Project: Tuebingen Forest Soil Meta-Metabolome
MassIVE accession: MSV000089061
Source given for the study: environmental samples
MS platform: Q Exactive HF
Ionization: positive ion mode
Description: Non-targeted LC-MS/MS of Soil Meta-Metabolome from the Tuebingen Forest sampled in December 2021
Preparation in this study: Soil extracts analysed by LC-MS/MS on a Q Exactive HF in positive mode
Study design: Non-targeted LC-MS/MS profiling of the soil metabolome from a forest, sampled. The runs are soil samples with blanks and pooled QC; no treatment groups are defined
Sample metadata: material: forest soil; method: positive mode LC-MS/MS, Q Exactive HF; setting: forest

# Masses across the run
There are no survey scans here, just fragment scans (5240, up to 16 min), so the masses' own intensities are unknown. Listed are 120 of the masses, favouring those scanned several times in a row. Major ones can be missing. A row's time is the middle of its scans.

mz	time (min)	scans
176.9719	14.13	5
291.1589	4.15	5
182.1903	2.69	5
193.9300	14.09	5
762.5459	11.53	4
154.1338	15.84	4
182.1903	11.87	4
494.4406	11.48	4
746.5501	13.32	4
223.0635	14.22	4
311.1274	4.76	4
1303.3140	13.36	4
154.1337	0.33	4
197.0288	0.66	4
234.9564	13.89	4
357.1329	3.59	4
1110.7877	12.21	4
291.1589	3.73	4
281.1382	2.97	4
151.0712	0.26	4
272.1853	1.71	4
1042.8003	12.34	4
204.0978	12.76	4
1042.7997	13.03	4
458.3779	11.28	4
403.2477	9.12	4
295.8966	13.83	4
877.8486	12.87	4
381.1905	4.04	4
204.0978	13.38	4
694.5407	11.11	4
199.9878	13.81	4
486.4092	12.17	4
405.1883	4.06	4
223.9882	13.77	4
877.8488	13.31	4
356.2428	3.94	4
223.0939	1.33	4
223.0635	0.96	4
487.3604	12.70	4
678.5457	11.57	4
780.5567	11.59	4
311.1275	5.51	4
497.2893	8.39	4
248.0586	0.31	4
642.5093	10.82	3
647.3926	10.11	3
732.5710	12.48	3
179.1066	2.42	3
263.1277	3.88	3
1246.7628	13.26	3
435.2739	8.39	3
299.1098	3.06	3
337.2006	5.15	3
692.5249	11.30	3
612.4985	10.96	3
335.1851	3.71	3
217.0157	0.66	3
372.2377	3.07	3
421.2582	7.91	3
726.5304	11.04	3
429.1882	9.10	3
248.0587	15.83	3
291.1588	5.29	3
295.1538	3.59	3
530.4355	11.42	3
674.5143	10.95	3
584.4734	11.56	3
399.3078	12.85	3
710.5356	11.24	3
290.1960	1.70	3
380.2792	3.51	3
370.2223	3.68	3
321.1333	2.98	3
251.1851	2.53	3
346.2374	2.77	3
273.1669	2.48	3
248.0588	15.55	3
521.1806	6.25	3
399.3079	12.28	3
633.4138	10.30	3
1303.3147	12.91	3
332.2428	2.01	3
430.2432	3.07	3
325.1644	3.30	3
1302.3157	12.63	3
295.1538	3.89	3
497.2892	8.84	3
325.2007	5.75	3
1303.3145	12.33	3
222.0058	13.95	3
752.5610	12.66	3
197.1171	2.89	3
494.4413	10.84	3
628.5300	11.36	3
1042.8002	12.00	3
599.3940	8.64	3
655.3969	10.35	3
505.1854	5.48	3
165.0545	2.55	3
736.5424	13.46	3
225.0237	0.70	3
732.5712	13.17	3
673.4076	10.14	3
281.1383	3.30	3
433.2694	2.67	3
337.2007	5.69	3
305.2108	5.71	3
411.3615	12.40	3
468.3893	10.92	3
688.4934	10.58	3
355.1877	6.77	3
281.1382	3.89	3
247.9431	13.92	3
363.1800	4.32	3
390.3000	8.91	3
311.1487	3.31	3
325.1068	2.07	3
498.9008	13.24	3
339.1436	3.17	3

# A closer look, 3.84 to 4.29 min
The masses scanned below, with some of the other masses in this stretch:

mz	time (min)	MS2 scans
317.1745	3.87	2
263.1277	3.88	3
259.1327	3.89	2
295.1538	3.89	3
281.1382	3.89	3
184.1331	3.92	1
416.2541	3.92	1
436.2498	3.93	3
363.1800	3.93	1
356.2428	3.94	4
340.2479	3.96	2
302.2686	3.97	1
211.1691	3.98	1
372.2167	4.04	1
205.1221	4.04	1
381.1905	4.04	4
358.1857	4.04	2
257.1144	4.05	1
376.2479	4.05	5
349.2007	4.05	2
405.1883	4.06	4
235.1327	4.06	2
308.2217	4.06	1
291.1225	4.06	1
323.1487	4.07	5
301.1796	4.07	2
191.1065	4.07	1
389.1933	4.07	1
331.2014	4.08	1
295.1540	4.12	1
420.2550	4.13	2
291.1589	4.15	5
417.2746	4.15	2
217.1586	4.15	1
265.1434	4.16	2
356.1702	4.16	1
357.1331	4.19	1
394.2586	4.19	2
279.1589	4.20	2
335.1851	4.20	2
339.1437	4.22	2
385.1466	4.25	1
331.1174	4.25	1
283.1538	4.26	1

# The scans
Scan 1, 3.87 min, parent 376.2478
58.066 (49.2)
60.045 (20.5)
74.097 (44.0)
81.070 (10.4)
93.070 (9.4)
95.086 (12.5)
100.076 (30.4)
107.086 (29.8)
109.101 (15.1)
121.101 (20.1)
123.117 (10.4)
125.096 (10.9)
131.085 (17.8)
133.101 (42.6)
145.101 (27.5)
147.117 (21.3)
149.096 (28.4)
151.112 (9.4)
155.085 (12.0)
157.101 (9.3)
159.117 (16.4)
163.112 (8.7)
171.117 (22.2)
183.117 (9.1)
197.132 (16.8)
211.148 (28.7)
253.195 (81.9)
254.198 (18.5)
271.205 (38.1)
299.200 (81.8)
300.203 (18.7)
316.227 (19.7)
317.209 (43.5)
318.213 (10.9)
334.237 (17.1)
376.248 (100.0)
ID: Ion formula C22H34NO4+; adduct and structure open. (p = 0.99). Class: Prenol lipids.
Assigned peaks: m/z 376.248 precursor; m/z 316.227 C20H30NO2+ (loss of C2H4O2); m/z 299.200 C20H27O2+ (loss of C2H7NO2); m/z 253.195 C19H25+; m/z 211.148 C16H19+; m/z 197.132 C15H17+; m/z 183.117 C14H15+; m/z 163.112 C11H15O+; m/z 155.085 C12H11+; m/z 151.112 C10H15O+; m/z 125.096 C8H13O+; m/z 123.117 C9H15+; m/z 109.101 C8H13+; m/z 107.086 C8H11+; m/z 100.076 C5H10NO+; m/z 95.086 C7H11+; m/z 93.070 C7H9+; m/z 81.070 C6H9+; m/z 74.097 C4H12N+; m/z 60.045 C2H6NO+; m/z 58.066 C3H8N+

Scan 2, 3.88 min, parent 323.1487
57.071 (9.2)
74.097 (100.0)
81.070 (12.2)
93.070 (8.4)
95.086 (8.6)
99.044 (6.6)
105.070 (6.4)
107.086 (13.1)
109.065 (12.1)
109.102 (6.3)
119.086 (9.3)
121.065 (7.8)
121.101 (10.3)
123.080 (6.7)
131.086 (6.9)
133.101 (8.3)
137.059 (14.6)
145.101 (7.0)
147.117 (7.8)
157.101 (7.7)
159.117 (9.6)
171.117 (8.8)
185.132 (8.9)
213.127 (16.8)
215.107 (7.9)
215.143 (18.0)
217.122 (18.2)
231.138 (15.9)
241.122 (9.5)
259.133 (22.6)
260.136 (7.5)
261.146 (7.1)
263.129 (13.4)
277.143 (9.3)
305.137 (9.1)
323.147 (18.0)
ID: Likely formula C17H22O6 ([M+H]+, ion C17H23O6+). (p = 0.86).
Assigned peaks: m/z 323.147 precursor; m/z 277.143 C16H21O4+ (loss of CH2O2); m/z 263.129 C15H19O4+ (loss of C2H4O2); m/z 259.133 C16H19O3+ (loss of CH2O2 + H2O); m/z 241.122 C16H17O2+; m/z 231.138 C15H19O2+ (loss of C2H4O4); m/z 217.122 C14H17O2+; m/z 215.143 C15H19O+; m/z 215.107 C14H15O2+; m/z 213.127 C15H17O+; m/z 185.132 C14H17+; m/z 137.059 C8H9O2+; m/z 123.080 C8H11O+; m/z 121.065 C8H9O+; m/z 119.086 C9H11+; m/z 109.102 C8H13+; m/z 109.065 C7H9O+; m/z 107.086 C8H11+; m/z 105.070 C8H9+; m/z 99.044 C5H7O2+; m/z 95.086 C7H11+; m/z 93.070 C7H9+; m/z 81.070 C6H9+; m/z 57.071 C4H9+
Chance of each structure for C17H22O6 [M+H]+: 7% CC(C)(C)C12CC3OC(=O)C4(CCCC34C13COC(=O)C3O)O2; 3% CC1CCC23C4C(=O)OC2(OC2OC(=O)C4C2(C)C3(C)C)C1O; 90% not listed

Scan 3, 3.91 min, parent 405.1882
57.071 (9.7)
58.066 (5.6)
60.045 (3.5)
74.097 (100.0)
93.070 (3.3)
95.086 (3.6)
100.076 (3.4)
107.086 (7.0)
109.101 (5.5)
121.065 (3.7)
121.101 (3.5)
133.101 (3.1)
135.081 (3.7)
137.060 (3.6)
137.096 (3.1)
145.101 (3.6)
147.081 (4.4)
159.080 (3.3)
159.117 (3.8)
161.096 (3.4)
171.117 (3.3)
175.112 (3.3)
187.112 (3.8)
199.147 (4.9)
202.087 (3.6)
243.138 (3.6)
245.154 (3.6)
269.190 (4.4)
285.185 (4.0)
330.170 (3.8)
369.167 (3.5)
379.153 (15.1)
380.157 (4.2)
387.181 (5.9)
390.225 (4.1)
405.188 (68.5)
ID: Best ion formula, uncertain: C20H30NaO7+. Some main peaks are unassigned, so the spectrum may be mixed.

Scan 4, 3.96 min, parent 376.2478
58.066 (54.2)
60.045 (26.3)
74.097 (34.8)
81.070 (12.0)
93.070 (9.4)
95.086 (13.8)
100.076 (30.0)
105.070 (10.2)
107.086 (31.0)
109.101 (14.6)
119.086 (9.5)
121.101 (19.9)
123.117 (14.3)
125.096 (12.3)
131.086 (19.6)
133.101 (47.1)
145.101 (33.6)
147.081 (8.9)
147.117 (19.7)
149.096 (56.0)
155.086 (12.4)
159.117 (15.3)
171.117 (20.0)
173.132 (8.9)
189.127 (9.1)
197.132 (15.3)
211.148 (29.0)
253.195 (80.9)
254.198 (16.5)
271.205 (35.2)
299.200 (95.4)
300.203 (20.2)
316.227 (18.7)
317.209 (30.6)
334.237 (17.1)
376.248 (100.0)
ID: Ion formula C22H34NO4+; adduct and structure open. (p = 0.99). Class: Prenol lipids.
Assigned peaks: m/z 376.248 precursor; m/z 334.237 C20H32NO3+ (loss of C2H2O); m/z 316.227 C20H30NO2+ (loss of C2H4O2); m/z 299.200 C20H27O2+ (loss of C2H7NO2); m/z 271.205 C19H27O+; m/z 253.195 C19H25+; m/z 211.148 C16H19+; m/z 197.132 C15H17+; m/z 189.127 C13H17O+; m/z 155.086 C12H11+; m/z 125.096 C8H13O+; m/z 123.117 C9H15+; m/z 119.086 C9H11+; m/z 109.101 C8H13+; m/z 107.086 C8H11+; m/z 105.070 C8H9+; m/z 100.076 C5H10NO+; m/z 95.086 C7H11+; m/z 93.070 C7H9+; m/z 81.070 C6H9+; m/z 74.097 C4H12N+; m/z 60.045 C2H6NO+; m/z 58.066 C3H8N+

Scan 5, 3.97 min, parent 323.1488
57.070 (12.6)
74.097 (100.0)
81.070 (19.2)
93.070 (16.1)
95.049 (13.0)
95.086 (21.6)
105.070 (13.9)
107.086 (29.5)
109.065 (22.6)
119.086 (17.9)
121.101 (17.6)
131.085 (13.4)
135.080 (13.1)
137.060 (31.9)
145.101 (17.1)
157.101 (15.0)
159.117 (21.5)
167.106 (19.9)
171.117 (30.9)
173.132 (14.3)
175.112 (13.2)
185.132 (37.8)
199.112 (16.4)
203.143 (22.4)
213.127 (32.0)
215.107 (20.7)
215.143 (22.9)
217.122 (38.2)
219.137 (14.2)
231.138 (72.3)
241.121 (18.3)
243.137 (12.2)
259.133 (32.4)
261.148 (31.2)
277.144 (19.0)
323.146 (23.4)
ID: Likely formula C17H22O6 ([M+H]+, ion C17H23O6+). (p = 0.87).
Assigned peaks: m/z 323.146 precursor; m/z 277.144 C16H21O4+ (loss of CH2O2); m/z 261.148 C16H21O3+ (loss of CH2O3); m/z 259.133 C16H19O3+ (loss of CH2O2 + H2O); m/z 231.138 C15H19O2+ (loss of C2H4O4); m/z 217.122 C14H17O2+; m/z 215.143 C15H19O+; m/z 215.107 C14H15O2+; m/z 213.127 C15H17O+; m/z 203.143 C14H19O+; m/z 199.112 C14H15O+; m/z 185.132 C14H17+; m/z 175.112 C12H15O+; m/z 167.106 C10H15O2+; m/z 137.060 C8H9O2+; m/z 135.080 C9H11O+; m/z 119.086 C9H11+; m/z 109.065 C7H9O+; m/z 107.086 C8H11+; m/z 105.070 C8H9+; m/z 95.086 C7H11+; m/z 95.049 C6H7O+; m/z 93.070 C7H9+; m/z 81.070 C6H9+; m/z 57.070 C4H9+
Chance of each structure for C17H22O6 [M+H]+: 7% CC(C)(C)C12CC3OC(=O)C4(CCCC34C13COC(=O)C3O)O2; 3% CC1CCC23C4C(=O)OC2(OC2OC(=O)C4C2(C)C3(C)C)C1O; 90% not listed

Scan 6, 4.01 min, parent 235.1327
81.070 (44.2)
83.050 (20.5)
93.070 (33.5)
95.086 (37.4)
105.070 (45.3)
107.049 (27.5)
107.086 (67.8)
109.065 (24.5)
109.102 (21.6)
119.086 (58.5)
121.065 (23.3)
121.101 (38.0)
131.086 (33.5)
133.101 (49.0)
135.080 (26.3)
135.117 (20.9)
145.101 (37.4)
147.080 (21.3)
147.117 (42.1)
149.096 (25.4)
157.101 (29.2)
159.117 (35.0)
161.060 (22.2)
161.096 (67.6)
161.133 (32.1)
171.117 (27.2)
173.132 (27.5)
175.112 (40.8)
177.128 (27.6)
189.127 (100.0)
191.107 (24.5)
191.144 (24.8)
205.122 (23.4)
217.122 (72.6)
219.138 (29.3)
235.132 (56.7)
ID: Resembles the [M+H-2H2O]+ spectrum of artemisinin (CC1CCC2C(C)C(=O)OC3OC4(C)CCC1C32OO4, m/z 247.1329); the precursor differs by -C. Ion formula C14H19O3+. The link is tentative.
Assigned peaks: m/z 235.132 precursor; m/z 217.122 C14H17O2+ (loss of H2O); m/z 205.122 C13H17O2+ (loss of CH2O); m/z 191.144 C13H19O+ (loss of CO2); m/z 191.107 C12H15O2+ (loss of C2H4O); m/z 189.127 C13H17O+ (loss of CH2O2); m/z 177.128 C12H17O+ (loss of C2H2O2); m/z 175.112 C12H15O+ (loss of C2H4O2); m/z 161.133 C12H17+ (loss of C2H2O3); m/z 161.096 C11H13O+ (loss of C3H6O2); m/z 135.080 C9H11O+; m/z 121.065 C8H9O+; m/z 119.086 C9H11+; m/z 109.102 C8H13+; m/z 109.065 C7H9O+; m/z 107.086 C8H11+; m/z 105.070 C8H9+; m/z 95.086 C7H11+; m/z 93.070 C7H9+; m/z 83.050 C5H7O+; m/z 81.070 C6H9+

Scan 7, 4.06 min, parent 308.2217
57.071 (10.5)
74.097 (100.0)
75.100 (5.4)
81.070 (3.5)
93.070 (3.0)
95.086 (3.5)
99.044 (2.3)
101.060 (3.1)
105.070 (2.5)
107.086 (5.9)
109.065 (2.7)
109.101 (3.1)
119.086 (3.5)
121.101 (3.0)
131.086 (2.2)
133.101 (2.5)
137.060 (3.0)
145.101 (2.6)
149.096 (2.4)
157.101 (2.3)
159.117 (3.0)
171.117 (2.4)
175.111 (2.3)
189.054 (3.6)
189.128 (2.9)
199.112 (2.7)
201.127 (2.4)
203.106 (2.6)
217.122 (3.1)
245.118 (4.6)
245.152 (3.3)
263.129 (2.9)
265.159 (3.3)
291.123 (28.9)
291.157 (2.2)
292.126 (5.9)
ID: Ion formula C18H30NO3+; adduct and structure open. (p = 1.00).
Assigned peaks: m/z 107.086 C8H11+; m/z 57.071 C4H9+

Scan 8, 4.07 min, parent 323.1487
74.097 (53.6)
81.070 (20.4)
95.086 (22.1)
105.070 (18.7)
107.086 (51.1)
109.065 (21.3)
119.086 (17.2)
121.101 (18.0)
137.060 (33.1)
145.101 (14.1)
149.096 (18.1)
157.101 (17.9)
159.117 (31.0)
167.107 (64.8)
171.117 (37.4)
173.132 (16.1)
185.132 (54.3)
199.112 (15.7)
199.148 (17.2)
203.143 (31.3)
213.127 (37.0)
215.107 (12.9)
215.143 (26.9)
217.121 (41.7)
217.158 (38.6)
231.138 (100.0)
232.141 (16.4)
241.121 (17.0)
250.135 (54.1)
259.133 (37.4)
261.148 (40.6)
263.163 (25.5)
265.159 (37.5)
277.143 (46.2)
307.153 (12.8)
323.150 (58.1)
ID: Likely formula C17H22O6 ([M+H]+, ion C17H23O6+). (p = 0.84).
Assigned peaks: m/z 323.150 precursor; m/z 277.143 C16H21O4+ (loss of CH2O2); m/z 261.148 C16H21O3+ (loss of CH2O3); m/z 259.133 C16H19O3+ (loss of CH2O2 + H2O); m/z 231.138 C15H19O2+ (loss of C2H4O4); m/z 217.158 C15H21O+; m/z 215.143 C15H19O+; m/z 215.107 C14H15O2+; m/z 213.127 C15H17O+; m/z 203.143 C14H19O+; m/z 199.148 C15H19+; m/z 199.112 C14H15O+; m/z 185.132 C14H17+; m/z 167.107 C10H15O2+; m/z 137.060 C8H9O2+; m/z 119.086 C9H11+; m/z 109.065 C7H9O+; m/z 107.086 C8H11+; m/z 105.070 C8H9+; m/z 95.086 C7H11+; m/z 81.070 C6H9+
Chance of each structure for C17H22O6 [M+H]+: 7% CC(C)(C)C12CC3OC(=O)C4(CCCC34C13COC(=O)C3O)O2; 3% CC1CCC23C4C(=O)OC2(OC2OC(=O)C4C2(C)C3(C)C)C1O; 90% not listed

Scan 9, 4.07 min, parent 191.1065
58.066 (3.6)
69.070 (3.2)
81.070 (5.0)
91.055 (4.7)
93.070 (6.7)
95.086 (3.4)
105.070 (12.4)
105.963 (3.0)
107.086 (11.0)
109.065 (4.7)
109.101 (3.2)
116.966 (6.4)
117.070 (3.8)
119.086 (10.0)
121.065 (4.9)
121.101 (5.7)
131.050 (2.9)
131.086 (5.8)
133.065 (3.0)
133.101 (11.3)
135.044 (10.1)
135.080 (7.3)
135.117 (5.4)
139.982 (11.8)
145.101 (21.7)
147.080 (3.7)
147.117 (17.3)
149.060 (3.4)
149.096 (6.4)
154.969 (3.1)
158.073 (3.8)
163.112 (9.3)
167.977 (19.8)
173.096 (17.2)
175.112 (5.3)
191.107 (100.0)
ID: Ion formula C12H15O2+; adduct and structure open. (p = 1.00).
Assigned peaks: m/z 191.107 precursor; m/z 173.096 C12H13O+ (loss of H2O); m/z 163.112 C11H15O+ (loss of CO); m/z 158.073 C11H10O+•; m/z 149.060 C9H9O2+ (loss of C3H6); m/z 135.080 C9H11O+ (loss of C3H4O); m/z 135.044 C8H7O2+ (loss of C4H8); m/z 133.065 C9H9O+ (loss of C3H6O); m/z 131.050 C9H7O+ (loss of C3H8O); m/z 121.065 C8H9O+ (loss of C4H6O); m/z 119.086 C9H11+ (loss of C3H4O2); m/z 117.070 C9H9+ (loss of C3H6O2); m/z 109.101 C8H13+ (loss of C4H2O2); m/z 109.065 C7H9O+ (loss of C5H6O); m/z 107.086 C8H11+ (loss of C4H4O2); m/z 105.070 C8H9+ (loss of C4H6O2); m/z 95.086 C7H11+ (loss of C5H4O2); m/z 93.070 C7H9+ (loss of C5H6O2); m/z 91.055 C7H7+; m/z 81.070 C6H9+; m/z 69.070 C5H9+

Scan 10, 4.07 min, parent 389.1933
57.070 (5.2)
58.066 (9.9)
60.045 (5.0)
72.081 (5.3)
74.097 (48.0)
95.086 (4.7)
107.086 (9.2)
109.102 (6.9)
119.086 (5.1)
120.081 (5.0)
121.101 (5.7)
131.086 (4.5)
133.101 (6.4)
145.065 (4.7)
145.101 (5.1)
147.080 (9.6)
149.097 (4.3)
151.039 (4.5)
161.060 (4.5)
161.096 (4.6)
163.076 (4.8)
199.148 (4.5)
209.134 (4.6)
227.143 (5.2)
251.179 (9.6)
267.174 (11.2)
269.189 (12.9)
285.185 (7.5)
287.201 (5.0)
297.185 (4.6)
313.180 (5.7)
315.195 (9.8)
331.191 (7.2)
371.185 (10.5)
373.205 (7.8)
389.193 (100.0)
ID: Small ions: 120.081 C8H10N+, 119.086 C9H11+, 109.102 C8H13+, 107.086 C8H11+, 95.086 C7H11+, 74.097 C4H12N+. No confident formula. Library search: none.

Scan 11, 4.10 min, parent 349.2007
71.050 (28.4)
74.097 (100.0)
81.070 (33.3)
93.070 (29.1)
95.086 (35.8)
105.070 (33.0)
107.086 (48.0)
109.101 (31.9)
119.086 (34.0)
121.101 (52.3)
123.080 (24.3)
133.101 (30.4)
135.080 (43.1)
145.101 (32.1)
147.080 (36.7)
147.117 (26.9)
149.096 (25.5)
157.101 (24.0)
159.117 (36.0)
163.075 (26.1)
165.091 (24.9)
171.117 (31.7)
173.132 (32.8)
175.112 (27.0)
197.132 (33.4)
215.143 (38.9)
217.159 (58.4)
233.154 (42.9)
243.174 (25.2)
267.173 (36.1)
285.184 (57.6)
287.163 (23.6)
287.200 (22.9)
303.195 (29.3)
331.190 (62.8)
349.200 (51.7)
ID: Likely formula C20H28O5 ([M+H]+, ion C20H29O5+). (p = 0.74).
Assigned peaks: m/z 349.200 precursor; m/z 331.190 C20H27O4+ (loss of H2O); m/z 287.200 C19H27O2+ (loss of CH2O3); m/z 285.184 C19H25O2+ (loss of CH2O2 + H2O); m/z 243.174 C17H23O+; m/z 233.154 C15H21O2+; m/z 217.159 C15H21O+; m/z 215.143 C15H19O+; m/z 197.132 C15H17+; m/z 175.112 C12H15O+; m/z 165.091 C10H13O2+; m/z 163.075 C10H11O2+; m/z 135.080 C9H11O+; m/z 123.080 C8H11O+; m/z 119.086 C9H11+; m/z 109.101 C8H13+; m/z 107.086 C8H11+; m/z 105.070 C8H9+; m/z 95.086 C7H11+; m/z 93.070 C7H9+; m/z 81.070 C6H9+; m/z 71.050 C4H7O+

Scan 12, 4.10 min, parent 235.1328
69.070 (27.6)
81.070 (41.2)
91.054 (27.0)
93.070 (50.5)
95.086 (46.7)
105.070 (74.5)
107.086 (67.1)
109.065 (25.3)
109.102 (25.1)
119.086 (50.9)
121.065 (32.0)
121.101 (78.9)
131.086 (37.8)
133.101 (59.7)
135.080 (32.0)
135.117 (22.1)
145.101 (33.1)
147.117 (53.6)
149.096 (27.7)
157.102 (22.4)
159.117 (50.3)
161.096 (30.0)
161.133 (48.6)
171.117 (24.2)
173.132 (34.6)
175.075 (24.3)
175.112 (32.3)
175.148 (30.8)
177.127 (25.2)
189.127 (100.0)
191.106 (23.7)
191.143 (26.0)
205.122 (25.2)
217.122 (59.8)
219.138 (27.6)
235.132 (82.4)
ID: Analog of 7alpha-Hydroxydehydrocostus lactone (C=C1CCC2(O)C(=C)C(=O)OC2C2C(=C)CCC12); mass difference -12.0000, -C. Ion C14H19O3+, neutral C14H18O3. The scaffold is a hypothesis.
Assigned peaks: m/z 235.132 precursor; m/z 217.122 C14H17O2+ (loss of H2O); m/z 191.143 C13H19O+ (loss of CO2); m/z 189.127 C13H17O+ (loss of CH2O2); m/z 177.127 C12H17O+ (loss of C2H2O2); m/z 175.112 C12H15O+ (loss of C2H4O2); m/z 161.133 C12H17+ (loss of C2H2O3); m/z 161.096 C11H13O+ (loss of C3H6O2); m/z 135.080 C9H11O+; m/z 121.065 C8H9O+; m/z 119.086 C9H11+; m/z 109.102 C8H13+; m/z 109.065 C7H9O+; m/z 107.086 C8H11+; m/z 105.070 C8H9+; m/z 95.086 C7H11+; m/z 93.070 C7H9+; m/z 91.054 C7H7+; m/z 81.070 C6H9+; m/z 69.070 C5H9+

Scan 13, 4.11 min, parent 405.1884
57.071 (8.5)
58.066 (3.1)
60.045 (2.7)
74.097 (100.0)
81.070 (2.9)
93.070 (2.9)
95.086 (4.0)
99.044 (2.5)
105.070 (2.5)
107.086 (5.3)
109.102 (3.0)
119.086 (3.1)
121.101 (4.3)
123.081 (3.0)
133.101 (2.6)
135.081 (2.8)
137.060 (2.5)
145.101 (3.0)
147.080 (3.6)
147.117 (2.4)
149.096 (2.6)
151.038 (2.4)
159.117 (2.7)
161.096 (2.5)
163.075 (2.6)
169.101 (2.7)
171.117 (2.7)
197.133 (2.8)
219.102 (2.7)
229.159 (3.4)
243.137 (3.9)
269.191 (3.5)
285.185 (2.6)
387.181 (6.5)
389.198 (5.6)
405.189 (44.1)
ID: Best ion formula, uncertain: C20H30NaO7+. Some main peaks are unassigned, so the spectrum may be mixed.

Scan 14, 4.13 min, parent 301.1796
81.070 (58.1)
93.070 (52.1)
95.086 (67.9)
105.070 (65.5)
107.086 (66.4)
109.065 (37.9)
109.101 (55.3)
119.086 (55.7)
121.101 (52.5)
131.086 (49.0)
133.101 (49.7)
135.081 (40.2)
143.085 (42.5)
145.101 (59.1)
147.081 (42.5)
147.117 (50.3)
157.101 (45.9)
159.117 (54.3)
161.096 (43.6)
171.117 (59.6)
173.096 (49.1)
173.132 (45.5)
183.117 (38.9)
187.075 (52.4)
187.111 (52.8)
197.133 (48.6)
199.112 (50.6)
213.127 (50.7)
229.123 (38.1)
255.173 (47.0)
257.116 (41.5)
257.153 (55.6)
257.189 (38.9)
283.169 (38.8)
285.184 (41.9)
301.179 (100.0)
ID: Ion formula C19H25O3+; adduct and structure open. (p = 0.99).
Assigned peaks: m/z 301.179 precursor; m/z 283.169 C19H23O2+ (loss of H2O); m/z 229.123 C15H17O2+ (loss of C4H8O); m/z 213.127 C15H17O+ (loss of C4H8O2); m/z 199.112 C14H15O+; m/z 197.133 C15H17+; m/z 187.111 C13H15O+; m/z 187.075 C12H11O2+; m/z 183.117 C14H15+; m/z 173.096 C12H13O+; m/z 161.096 C11H13O+; m/z 143.085 C11H11+; m/z 135.081 C9H11O+; m/z 119.086 C9H11+; m/z 109.101 C8H13+; m/z 109.065 C7H9O+; m/z 107.086 C8H11+; m/z 105.070 C8H9+; m/z 95.086 C7H11+; m/z 93.070 C7H9+; m/z 81.070 C6H9+

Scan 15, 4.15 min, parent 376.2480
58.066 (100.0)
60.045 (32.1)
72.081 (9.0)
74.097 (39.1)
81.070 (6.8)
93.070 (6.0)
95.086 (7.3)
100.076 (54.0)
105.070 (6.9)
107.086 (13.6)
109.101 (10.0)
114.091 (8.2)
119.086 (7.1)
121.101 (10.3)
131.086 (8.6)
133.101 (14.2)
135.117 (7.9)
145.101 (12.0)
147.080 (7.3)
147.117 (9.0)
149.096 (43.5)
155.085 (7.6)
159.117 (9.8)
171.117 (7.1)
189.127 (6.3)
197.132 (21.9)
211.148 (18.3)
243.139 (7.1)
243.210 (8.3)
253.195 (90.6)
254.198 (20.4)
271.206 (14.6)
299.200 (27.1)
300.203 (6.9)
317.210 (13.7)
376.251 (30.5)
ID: Ion formula C22H34NO4+; adduct and structure open. (p = 0.99).
Assigned peaks: m/z 376.251 precursor; m/z 299.200 C20H27O2+ (loss of C2H7NO2); m/z 271.206 C19H27O+; m/z 253.195 C19H25+; m/z 243.210 C18H27+; m/z 243.139 C16H19O2+; m/z 211.148 C16H19+; m/z 197.132 C15H17+; m/z 189.127 C13H17O+; m/z 155.085 C12H11+; m/z 119.086 C9H11+; m/z 114.091 C6H12NO+; m/z 109.101 C8H13+; m/z 107.086 C8H11+; m/z 105.070 C8H9+; m/z 100.076 C5H10NO+; m/z 95.086 C7H11+; m/z 93.070 C7H9+; m/z 81.070 C6H9+; m/z 74.097 C4H12N+; m/z 72.081 C4H10N+; m/z 60.045 C2H6NO+; m/z 58.066 C3H8N+

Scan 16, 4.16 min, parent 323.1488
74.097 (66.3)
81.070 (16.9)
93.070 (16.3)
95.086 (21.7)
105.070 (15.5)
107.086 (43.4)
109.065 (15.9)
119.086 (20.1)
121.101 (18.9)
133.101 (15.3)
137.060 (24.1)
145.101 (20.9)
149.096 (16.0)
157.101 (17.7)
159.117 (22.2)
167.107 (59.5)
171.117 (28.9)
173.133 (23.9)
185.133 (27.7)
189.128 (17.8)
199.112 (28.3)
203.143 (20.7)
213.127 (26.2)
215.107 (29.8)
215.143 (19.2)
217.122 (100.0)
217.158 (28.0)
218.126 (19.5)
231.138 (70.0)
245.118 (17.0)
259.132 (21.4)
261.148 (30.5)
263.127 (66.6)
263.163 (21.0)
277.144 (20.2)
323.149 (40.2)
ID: Likely formula C17H22O6 ([M+H]+, ion C17H23O6+). (p = 0.85).
Assigned peaks: m/z 323.149 precursor; m/z 277.144 C16H21O4+ (loss of CH2O2); m/z 261.148 C16H21O3+ (loss of CH2O3); m/z 259.132 C16H19O3+ (loss of CH2O2 + H2O); m/z 245.118 C15H17O3+ (loss of C2H6O3); m/z 231.138 C15H19O2+ (loss of C2H4O4); m/z 217.158 C15H21O+; m/z 217.122 C14H17O2+; m/z 215.143 C15H19O+; m/z 215.107 C14H15O2+; m/z 213.127 C15H17O+; m/z 203.143 C14H19O+; m/z 199.112 C14H15O+; m/z 189.128 C13H17O+; m/z 185.133 C14H17+; m/z 167.107 C10H15O2+; m/z 137.060 C8H9O2+; m/z 119.086 C9H11+; m/z 109.065 C7H9O+; m/z 107.086 C8H11+; m/z 105.070 C8H9+; m/z 95.086 C7H11+; m/z 93.070 C7H9+; m/z 81.070 C6H9+
Chance of each structure for C17H22O6 [M+H]+: 7% CC(C)(C)C12CC3OC(=O)C4(CCCC34C13COC(=O)C3O)O2; 3% CC1CCC23C4C(=O)OC2(OC2OC(=O)C4C2(C)C3(C)C)C1O; 90% not listed

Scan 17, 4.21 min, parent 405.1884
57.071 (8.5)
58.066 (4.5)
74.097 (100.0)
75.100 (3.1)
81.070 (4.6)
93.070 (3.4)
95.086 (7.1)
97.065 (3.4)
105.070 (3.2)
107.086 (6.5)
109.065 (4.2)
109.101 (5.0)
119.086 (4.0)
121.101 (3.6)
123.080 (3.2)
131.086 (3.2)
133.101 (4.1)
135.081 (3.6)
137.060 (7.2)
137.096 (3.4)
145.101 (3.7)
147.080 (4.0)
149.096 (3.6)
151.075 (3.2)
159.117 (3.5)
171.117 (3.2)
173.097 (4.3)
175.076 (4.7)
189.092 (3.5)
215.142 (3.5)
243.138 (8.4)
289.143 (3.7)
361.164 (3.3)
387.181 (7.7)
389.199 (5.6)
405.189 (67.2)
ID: Best ion formula, uncertain: C20H30NaO7+. Some main peaks are unassigned, so the spectrum may be mixed.

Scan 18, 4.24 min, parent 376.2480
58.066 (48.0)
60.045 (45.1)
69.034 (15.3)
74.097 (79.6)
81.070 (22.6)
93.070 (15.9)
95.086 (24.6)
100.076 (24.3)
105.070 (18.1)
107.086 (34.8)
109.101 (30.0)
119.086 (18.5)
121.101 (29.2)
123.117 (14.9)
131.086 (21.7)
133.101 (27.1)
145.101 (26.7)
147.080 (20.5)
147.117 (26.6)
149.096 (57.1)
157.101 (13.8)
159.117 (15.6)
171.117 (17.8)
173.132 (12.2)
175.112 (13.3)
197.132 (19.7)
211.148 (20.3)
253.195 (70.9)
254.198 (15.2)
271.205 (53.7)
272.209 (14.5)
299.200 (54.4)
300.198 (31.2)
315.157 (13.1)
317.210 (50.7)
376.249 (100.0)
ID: Ion formula C22H34NO4+; adduct and structure open. (p = 0.99).
Assigned peaks: m/z 376.249 precursor; m/z 299.200 C20H27O2+ (loss of C2H7NO2); m/z 271.205 C19H27O+; m/z 253.195 C19H25+; m/z 211.148 C16H19+; m/z 197.132 C15H17+; m/z 175.112 C12H15O+; m/z 123.117 C9H15+; m/z 119.086 C9H11+; m/z 109.101 C8H13+; m/z 107.086 C8H11+; m/z 105.070 C8H9+; m/z 100.076 C5H10NO+; m/z 95.086 C7H11+; m/z 93.070 C7H9+; m/z 81.070 C6H9+; m/z 74.097 C4H12N+; m/z 69.034 C4H5O+; m/z 60.045 C2H6NO+; m/z 58.066 C3H8N+

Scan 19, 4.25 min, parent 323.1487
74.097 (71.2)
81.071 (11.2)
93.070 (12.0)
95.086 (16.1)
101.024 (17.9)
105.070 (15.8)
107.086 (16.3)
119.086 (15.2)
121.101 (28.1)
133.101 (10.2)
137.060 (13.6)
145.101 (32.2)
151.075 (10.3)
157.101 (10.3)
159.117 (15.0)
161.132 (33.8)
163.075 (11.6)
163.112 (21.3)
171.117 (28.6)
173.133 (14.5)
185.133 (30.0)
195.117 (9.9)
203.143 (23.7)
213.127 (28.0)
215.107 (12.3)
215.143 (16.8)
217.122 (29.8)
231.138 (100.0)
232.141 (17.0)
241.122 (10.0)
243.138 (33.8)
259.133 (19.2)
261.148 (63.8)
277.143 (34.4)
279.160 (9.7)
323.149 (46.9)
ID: Likely formula C17H22O6 ([M+H]+, ion C17H23O6+). (p = 0.86).
Assigned peaks: m/z 323.149 precursor; m/z 279.160 C16H23O4+ (loss of CO2); m/z 277.143 C16H21O4+ (loss of CH2O2); m/z 261.148 C16H21O3+ (loss of CH2O3); m/z 259.133 C16H19O3+ (loss of CH2O2 + H2O); m/z 243.138 C16H19O2+ (loss of CH4O4); m/z 241.122 C16H17O2+; m/z 231.138 C15H19O2+ (loss of C2H4O4); m/z 217.122 C14H17O2+; m/z 215.143 C15H19O+; m/z 215.107 C14H15O2+; m/z 213.127 C15H17O+; m/z 203.143 C14H19O+; m/z 195.117 C15H15+; m/z 185.133 C14H17+; m/z 163.112 C11H15O+; m/z 163.075 C10H11O2+; m/z 161.132 C12H17+; m/z 151.075 C9H11O2+; m/z 137.060 C8H9O2+; m/z 119.086 C9H11+; m/z 107.086 C8H11+; m/z 105.070 C8H9+; m/z 101.024 C4H5O3+; m/z 95.086 C7H11+; m/z 93.070 C7H9+; m/z 81.071 C6H9+
Chance of each structure for C17H22O6 [M+H]+: 7% CC(C)(C)C12CC3OC(=O)C4(CCCC34C13COC(=O)C3O)O2; 3% CC1CCC23C4C(=O)OC2(OC2OC(=O)C4C2(C)C3(C)C)C1O; 90% not listed

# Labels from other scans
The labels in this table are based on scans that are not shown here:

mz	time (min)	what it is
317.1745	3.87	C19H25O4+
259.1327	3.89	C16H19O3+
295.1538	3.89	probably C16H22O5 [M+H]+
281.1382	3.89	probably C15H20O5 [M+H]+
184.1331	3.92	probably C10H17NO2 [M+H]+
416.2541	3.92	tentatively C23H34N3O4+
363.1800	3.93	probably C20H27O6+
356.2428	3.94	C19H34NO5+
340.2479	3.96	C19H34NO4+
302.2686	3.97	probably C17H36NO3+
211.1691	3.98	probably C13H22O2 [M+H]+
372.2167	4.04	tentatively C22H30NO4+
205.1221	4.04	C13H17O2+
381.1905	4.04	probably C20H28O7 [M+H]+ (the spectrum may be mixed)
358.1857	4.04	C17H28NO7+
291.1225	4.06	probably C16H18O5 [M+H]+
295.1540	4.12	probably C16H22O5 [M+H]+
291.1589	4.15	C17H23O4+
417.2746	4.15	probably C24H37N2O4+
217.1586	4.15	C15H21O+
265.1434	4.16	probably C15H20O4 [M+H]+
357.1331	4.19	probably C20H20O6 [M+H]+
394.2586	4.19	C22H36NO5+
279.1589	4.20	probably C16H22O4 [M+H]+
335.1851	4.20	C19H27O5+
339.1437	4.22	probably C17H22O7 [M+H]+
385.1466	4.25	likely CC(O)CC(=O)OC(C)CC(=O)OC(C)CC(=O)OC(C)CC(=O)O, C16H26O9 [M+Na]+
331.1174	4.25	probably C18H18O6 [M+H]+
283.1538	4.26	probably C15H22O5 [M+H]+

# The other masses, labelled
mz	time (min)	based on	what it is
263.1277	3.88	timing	probably [M+H-H2O]+ of the molecule that gives 281.1382 (C15H20O5)
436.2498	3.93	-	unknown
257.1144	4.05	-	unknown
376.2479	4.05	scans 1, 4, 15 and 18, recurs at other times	C22H34NO4+ (perhaps background, or a peak's tail)
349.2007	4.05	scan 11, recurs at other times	probably C20H28O5 [M+H]+ (perhaps background, or a peak's tail)
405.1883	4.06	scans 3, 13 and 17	tentatively C20H30NaO7+ (the spectrum may be mixed)
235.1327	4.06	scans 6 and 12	C14H19O3+
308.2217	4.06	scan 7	C18H30NO3+
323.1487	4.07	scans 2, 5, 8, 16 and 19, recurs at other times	probably C17H22O6 [M+H]+ (perhaps background, or a peak's tail)
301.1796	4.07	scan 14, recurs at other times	C19H25O3+ (perhaps background, or a peak's tail)
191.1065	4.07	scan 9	C12H15O2+
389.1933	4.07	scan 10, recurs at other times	unknown (perhaps background, or a peak's tail)
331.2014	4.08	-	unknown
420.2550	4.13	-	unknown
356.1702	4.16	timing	probably [M+NH4]+ of the molecule that gives 339.1437 (C17H22O7)

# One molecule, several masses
- At 3.89 min, 2 masses probably come from one molecule, C15H20O5: 281.1382 [M+H]+ and 263.1277 [M+H-H2O]+.
- At 4.22 min, 2 masses probably come from one molecule, C17H22O7: 339.1437 [M+H]+ and 356.1702 [M+NH4]+.